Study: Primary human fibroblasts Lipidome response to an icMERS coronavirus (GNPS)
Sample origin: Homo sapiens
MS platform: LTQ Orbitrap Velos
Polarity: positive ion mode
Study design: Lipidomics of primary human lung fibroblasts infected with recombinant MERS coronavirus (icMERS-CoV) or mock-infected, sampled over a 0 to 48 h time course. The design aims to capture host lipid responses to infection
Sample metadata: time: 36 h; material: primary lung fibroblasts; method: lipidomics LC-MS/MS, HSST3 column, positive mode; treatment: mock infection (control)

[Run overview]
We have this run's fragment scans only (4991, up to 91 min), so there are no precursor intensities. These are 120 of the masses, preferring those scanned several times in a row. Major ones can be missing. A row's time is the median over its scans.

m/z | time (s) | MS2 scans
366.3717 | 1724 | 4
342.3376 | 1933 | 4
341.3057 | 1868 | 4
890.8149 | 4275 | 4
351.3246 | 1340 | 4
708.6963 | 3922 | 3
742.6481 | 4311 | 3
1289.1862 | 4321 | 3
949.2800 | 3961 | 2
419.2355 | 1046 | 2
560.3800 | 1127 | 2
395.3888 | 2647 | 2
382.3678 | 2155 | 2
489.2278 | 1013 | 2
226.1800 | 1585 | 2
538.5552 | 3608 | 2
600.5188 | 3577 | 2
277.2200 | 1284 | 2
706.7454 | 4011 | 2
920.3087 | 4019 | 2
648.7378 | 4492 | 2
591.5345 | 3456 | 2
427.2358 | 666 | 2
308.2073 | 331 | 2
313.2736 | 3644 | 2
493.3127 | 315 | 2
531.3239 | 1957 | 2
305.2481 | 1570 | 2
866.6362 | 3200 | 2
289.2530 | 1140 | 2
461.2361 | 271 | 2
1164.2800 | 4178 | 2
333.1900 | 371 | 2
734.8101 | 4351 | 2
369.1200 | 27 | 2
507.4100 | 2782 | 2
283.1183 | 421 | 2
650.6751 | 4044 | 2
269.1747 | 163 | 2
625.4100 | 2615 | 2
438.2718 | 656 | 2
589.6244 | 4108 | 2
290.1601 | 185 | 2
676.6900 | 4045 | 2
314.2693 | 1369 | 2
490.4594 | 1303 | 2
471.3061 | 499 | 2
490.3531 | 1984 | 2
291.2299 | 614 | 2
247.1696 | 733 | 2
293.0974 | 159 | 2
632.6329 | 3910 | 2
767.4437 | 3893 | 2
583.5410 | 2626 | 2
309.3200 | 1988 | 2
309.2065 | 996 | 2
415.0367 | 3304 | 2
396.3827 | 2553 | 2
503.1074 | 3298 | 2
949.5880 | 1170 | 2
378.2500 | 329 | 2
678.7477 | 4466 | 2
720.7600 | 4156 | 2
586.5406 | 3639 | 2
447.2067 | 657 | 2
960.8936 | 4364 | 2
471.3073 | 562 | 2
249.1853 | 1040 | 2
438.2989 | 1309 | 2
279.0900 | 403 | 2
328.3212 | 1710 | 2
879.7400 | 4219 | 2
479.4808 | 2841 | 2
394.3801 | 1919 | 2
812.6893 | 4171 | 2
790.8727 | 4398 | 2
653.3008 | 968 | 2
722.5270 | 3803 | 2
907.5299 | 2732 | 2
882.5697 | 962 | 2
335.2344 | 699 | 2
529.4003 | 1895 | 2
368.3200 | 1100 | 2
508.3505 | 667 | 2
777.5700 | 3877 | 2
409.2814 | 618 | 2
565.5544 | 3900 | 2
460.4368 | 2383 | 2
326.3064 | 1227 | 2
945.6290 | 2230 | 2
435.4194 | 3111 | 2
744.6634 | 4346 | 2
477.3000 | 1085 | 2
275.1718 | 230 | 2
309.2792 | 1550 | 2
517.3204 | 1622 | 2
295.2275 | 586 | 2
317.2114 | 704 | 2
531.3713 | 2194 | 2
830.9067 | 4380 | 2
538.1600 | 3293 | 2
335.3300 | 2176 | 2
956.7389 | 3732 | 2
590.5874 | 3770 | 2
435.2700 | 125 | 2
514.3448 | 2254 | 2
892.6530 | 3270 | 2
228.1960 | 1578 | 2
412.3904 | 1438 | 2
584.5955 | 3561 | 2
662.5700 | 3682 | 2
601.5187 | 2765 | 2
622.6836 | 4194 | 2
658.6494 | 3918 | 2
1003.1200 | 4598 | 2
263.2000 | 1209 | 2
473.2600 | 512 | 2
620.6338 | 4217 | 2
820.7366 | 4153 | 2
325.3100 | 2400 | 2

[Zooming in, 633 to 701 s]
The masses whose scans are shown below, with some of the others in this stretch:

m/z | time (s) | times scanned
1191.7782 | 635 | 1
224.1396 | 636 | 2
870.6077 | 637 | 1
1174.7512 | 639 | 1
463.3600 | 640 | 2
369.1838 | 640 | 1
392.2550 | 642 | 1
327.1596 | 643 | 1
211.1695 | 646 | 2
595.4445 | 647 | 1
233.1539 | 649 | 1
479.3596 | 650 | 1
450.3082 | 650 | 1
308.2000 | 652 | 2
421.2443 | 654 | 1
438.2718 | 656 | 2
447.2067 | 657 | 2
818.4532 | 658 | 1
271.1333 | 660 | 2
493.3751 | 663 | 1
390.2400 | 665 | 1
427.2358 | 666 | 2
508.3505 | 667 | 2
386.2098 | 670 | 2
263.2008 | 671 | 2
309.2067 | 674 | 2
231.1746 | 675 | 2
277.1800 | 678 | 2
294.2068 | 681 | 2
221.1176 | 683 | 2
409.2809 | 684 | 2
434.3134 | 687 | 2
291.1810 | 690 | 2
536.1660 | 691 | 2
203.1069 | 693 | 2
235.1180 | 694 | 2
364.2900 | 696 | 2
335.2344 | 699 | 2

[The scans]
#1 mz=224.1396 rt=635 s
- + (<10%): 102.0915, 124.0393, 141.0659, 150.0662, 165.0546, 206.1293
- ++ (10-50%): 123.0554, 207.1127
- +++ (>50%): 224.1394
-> Likely formula C11H17N3O2 ([M+H]+, ion C11H18N3O2+).
Peaks: 102.0915 = C5H12NO+ (C6H6N2O lost); 123.0554 = C6H7N2O+ (C5H11NO lost); 124.0393 = C6H6NO2+ (C5H12N2 lost); 141.0659 = C6H9N2O2+ (C5H9N lost); 150.0662 = C7H8N3O+ (C4H10O lost); 206.1293 = C11H16N3O+ (H2O lost); 207.1127 = C11H15N2O2+ (NH3 lost); 224.1394 = precursor

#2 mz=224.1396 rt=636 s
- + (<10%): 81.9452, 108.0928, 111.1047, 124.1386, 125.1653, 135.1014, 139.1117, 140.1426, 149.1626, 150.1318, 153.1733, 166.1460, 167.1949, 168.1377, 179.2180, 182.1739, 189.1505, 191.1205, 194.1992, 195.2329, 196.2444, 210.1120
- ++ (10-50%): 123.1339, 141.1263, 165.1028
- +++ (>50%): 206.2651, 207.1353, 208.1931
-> Composition C11H18N3O2+; not identified further. This scan alone may not settle the call.

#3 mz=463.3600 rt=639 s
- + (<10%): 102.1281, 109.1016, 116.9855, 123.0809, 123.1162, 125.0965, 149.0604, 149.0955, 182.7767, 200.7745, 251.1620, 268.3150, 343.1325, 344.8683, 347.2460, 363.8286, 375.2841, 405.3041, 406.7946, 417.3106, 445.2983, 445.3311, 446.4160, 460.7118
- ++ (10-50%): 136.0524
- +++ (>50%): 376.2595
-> Small ions: 123.1162 C9H15+, 123.0809 C8H11O+, 109.1016 C8H13+, 102.1281 C6H16N+. No confident formula. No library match.

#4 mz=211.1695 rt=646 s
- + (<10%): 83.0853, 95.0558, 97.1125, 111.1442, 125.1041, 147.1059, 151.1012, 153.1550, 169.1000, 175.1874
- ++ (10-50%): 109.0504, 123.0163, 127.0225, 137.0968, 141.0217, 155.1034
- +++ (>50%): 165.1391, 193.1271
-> Composition C13H23O2+; not identified further. This scan alone may not settle the call. Much of the strong signal is not assigned to this ion.

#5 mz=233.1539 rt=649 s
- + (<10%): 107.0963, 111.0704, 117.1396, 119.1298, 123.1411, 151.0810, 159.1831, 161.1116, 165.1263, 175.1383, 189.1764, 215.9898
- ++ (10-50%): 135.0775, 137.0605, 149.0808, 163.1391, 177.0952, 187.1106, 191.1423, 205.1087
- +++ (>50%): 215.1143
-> Tentative composition C15H21O2+. This scan alone may not settle the call. Much of the strong signal is not assigned to this ion.

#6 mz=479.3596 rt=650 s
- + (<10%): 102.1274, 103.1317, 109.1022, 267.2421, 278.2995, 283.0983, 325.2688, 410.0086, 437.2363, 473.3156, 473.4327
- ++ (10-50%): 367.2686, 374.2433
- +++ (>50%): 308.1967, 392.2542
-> Small ions: 102.1274 C6H16N+. Tentative formulas, best first: C26H47N4O4+ 0.15. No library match.

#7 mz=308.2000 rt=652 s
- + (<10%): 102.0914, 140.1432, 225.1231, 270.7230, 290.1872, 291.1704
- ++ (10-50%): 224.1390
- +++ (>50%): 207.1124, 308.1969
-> Likely formula C16H25N3O3 ([M+H]+, ion C16H26N3O3+).
Peaks: 102.0914 = C5H12NO+; 207.1124 = C11H15N2O2+ (C5H11NO lost); 224.1390 = C11H18N3O2+ (C5H8O lost); 225.1231 = C11H17N2O3+ (C5H9N lost); 290.1872 = C16H24N3O2+ (H2O lost); 291.1704 = C16H23N2O3+ (NH3 lost); 308.1969 = precursor

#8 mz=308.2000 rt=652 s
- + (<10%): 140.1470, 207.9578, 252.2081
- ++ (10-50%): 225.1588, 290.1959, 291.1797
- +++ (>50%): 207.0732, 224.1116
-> Tentative composition C21H26NO+. This scan alone may not settle the call. Much of the strong signal is not assigned to this ion.

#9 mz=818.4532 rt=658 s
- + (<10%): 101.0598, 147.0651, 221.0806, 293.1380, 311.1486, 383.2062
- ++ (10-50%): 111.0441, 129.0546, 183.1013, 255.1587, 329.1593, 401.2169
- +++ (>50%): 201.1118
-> Tentatively O=C1CCCCC(=O)OCCCCOC(=O)CCCCC(=O)OCCCCOC(=O)CCCCC(=O)OCCCCOC(=O)CCCCC(=O)OCCCCO1 (C40H64O16, [M+NH4]+).
Peaks: 101.0598 = C5H9O2+; 111.0441 = C6H7O2+; 129.0546 = C6H9O3+; 147.0651 = C6H11O4+; 183.1013 = C10H15O3+; 201.1118 = C10H17O4+; 255.1587 = C14H23O4+; 311.1486 = C16H23O6+; 329.1593 = C16H25O7+; 383.2062 = C20H31O7+; 401.2169 = C20H33O8+
Chance of each structure for C40H64O16 [M+NH4]+: O=C1CCCCC(=O)OCCCCOC(=O)CCCCC(=O)OCCCCOC(=O)CCCCC(=O)OCCCCOC(=O)CCCCC(=O)OCCCCO1 0.61; not listed 0.39

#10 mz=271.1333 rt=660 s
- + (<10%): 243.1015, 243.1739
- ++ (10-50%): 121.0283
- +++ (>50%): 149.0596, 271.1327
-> Likely formula C17H18O3 ([M+H]+, ion C17H19O3+). Class: Benzene and substituted derivatives.
Peaks: 121.0283 = C7H5O2+ (C10H14O lost); 149.0596 = C9H9O2+ (C8H10O lost); 243.1015 = C15H15O3+ (C2H4 lost); 271.1327 = precursor
Chance of each structure for C17H18O3 [M+H]+: bis(4-ethoxyphenyl)methanone, CCOc1ccc(C(=O)c2ccc(OCC)cc2)cc1 0.59; bis(3-ethyl-4-hydroxyphenyl)methanone, CCc1cc(C(=O)c2ccc(O)c(CC)c2)ccc1O 0.03; not listed 0.38

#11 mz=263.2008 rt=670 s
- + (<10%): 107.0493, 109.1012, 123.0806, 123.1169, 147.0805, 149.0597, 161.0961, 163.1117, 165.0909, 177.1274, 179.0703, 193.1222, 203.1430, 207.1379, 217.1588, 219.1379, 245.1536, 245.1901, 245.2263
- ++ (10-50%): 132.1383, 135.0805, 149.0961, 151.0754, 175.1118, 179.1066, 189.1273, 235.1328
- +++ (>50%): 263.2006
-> Tentative composition C17H27O2+.
Peaks: 107.0493 = C7H7O+ (C10H20O lost); 109.1012 = C8H13+ (C9H14O2 lost); 123.0806 = C8H11O+ (C9H16O lost); 123.1169 = C9H15+ (C8H12O2 lost); 135.0805 = C9H11O+ (C8H16O lost); 147.0805 = C10H11O+ (C7H16O lost); 149.0597 = C9H9O2+ (C8H18 lost); 149.0961 = C10H13O+ (C7H14O lost); 151.0754 = C9H11O2+ (C8H16 lost); 161.0961 = C11H13O+ (C6H14O lost); 163.1117 = C11H15O+ (C6H12O lost); 165.0909 = C10H13O2+ (C7H14 lost); 175.1118 = C12H15O+ (C5H12O lost); 177.1274 = C12H17O+ (C5H10O lost); 179.1066 = C11H15O2+ (C6H12 lost); 189.1273 = C13H17O+ (C4H10O lost); 193.1222 = C12H17O2+ (C5H10 lost); 203.1430 = C14H19O+ (C3H8O lost); 207.1379 = C13H19O2+ (C4H8 lost); 217.1588 = C15H21O+ (C2H6O lost); 219.1379 = C14H19O2+ (C3H8 lost); 245.1901 = C17H25O+ (H2O lost); 263.2006 = precursor

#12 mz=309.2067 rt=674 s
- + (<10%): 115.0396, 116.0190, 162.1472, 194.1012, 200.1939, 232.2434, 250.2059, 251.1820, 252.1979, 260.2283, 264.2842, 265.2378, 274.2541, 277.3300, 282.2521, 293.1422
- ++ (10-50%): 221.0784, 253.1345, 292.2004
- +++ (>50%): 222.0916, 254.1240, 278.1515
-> Composition C18H29O4+; not identified further. This scan alone may not settle the call. Much of the strong signal is not assigned to this ion.

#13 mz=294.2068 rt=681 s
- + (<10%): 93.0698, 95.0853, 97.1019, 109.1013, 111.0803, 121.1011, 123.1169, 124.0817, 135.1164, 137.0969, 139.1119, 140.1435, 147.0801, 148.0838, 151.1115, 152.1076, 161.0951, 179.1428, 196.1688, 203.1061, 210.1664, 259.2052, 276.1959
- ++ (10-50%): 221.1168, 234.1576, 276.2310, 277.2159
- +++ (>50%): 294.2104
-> Mass differences fit H2O to 276.1959. Small ions: 152.1076 C9H14NO+, 140.1435 C9H18N+, 137.0969 C9H13O+, 135.1164 C10H15+, 123.1169 C9H15+, 121.1011 C9H13+, 109.1013 C8H13+, 97.1019 C7H13+, 95.0853 C7H11+, 93.0698 C7H9+. No confident formula. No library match.

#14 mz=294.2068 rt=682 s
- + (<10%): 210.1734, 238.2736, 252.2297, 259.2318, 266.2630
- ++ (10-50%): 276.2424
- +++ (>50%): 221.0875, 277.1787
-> Tentative composition C17H28NO3+.
Peaks: 277.1787 = C17H25O3+ (NH3 lost)

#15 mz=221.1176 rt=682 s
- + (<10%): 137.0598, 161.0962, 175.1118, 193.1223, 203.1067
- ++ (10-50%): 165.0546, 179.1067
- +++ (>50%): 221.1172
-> Composition C13H17O3+; not identified further.
Peaks: 137.0598 = C8H9O2+ (C5H8O lost); 165.0546 = C9H9O3+ (C4H8 lost); 175.1118 = C12H15O+ (CH2O2 lost); 179.1067 = C11H15O2+ (C2H2O lost); 193.1223 = C12H17O2+ (CO lost); 203.1067 = C13H15O2+ (H2O lost); 221.1172 = precursor

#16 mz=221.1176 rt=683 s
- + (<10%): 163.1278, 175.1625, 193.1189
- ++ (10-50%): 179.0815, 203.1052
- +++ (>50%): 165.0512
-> Composition C13H17O3+; not identified further. This scan alone may not settle the call. Much of the strong signal is not assigned to this ion.

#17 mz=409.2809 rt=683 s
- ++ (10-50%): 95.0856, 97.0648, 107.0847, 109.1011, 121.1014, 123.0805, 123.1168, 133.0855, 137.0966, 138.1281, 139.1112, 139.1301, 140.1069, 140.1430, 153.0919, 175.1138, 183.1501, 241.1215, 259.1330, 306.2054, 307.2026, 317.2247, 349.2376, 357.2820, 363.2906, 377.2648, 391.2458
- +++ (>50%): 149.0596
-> Small ions: 153.0919 C9H13O2+, 140.1430 C9H18N+, 138.1281 C9H16N+, 137.0966 C9H13O+, 123.1168 C9H15+, 121.1014 C9H13+, 109.1011 C8H13+, 95.0856 C7H11+. No confident formula. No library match.

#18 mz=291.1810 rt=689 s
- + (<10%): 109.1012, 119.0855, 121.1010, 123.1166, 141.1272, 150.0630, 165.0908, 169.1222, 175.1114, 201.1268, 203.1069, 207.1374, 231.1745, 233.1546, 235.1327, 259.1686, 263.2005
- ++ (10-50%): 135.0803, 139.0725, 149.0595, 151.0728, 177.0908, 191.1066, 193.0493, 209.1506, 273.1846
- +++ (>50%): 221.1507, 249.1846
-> Small ions: 123.1166 C9H15+, 119.0855 C9H11+, 109.1012 C8H13+. Tentative formulas, best first: C15H23N4O2+ 0.12. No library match.

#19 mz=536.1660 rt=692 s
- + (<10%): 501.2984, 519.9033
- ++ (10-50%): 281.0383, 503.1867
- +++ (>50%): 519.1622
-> Reads as siloxane background ion. This scan alone may not settle the call.

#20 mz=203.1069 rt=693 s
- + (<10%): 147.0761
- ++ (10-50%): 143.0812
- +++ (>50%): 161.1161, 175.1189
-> Composition C13H15O2+; not identified further. This scan alone may not settle the call. Much of the strong signal is not assigned to this ion.

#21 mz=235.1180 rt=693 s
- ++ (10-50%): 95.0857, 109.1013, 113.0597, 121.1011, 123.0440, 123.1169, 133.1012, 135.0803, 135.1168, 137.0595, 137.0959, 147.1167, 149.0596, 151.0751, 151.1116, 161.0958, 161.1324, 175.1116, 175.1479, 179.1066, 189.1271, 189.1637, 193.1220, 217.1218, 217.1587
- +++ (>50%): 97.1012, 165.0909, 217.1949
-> Small ions: 97.1012 C7H13+, 95.0857 C7H11+. No confident formula. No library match.

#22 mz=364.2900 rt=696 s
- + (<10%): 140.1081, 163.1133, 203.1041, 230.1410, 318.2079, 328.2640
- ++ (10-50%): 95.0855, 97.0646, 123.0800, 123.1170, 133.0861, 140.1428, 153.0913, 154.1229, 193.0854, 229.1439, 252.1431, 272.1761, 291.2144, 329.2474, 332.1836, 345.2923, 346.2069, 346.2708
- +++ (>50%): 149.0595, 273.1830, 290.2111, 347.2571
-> Small ions: 140.1428 C9H18N+, 140.1081 C8H14NO+, 123.1170 C9H15+, 95.0855 C7H11+. No confident formula. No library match.

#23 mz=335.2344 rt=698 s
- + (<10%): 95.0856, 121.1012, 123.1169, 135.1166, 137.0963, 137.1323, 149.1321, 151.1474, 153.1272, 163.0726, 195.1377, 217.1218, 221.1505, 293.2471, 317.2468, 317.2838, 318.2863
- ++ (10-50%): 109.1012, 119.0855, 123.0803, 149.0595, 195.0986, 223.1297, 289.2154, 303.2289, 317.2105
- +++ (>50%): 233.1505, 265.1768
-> Small ions: 135.1166 C10H15+, 123.1169 C9H15+, 121.1012 C9H13+, 119.0855 C9H11+, 109.1012 C8H13+, 95.0856 C7H11+. No confident formula. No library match.

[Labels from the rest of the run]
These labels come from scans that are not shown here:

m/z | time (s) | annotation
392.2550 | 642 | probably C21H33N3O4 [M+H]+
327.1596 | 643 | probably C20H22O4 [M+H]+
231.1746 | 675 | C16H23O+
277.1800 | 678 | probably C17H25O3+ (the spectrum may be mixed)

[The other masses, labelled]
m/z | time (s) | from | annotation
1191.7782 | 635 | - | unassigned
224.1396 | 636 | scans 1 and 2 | probably C11H17N3O2 [M+H]+
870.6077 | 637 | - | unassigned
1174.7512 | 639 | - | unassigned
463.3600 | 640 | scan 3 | unassigned
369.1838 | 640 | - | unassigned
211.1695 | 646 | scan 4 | probably C13H23O2+ (the spectrum may be mixed)
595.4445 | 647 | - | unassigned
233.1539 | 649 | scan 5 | tentatively C15H21O2+ (the spectrum may be mixed)
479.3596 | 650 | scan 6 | unassigned
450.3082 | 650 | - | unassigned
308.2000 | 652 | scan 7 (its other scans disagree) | probably C16H25N3O3 [M+H]+
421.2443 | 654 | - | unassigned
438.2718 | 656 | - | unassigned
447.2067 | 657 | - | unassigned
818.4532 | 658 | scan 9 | tentatively O=C1CCCCC(=O)OCCCCOC(=O)CCCCC(=O)OCCCCOC(=O)CCCCC(=O)OCCCCOC(=O)CCCCC(=O)OCCCCO1, C40H64O16 [M+NH4]+, usually a lab contaminant
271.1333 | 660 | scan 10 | probably C17H18O3 [M+H]+
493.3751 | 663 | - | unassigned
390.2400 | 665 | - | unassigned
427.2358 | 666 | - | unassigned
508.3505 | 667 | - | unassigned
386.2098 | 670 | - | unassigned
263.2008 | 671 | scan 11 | tentatively C17H27O2+
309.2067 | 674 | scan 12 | probably C18H29O4+ (the spectrum may be mixed)
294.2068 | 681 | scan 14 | tentatively C17H28NO3+
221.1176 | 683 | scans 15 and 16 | C13H17O3+
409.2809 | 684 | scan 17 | unassigned
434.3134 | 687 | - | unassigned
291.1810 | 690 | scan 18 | unassigned
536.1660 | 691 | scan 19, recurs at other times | probably a siloxane background ion (perhaps background, or a peak's tail)
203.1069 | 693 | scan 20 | probably C13H15O2+ (the spectrum may be mixed)
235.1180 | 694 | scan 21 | unassigned
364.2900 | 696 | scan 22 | unassigned
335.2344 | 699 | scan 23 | unassigned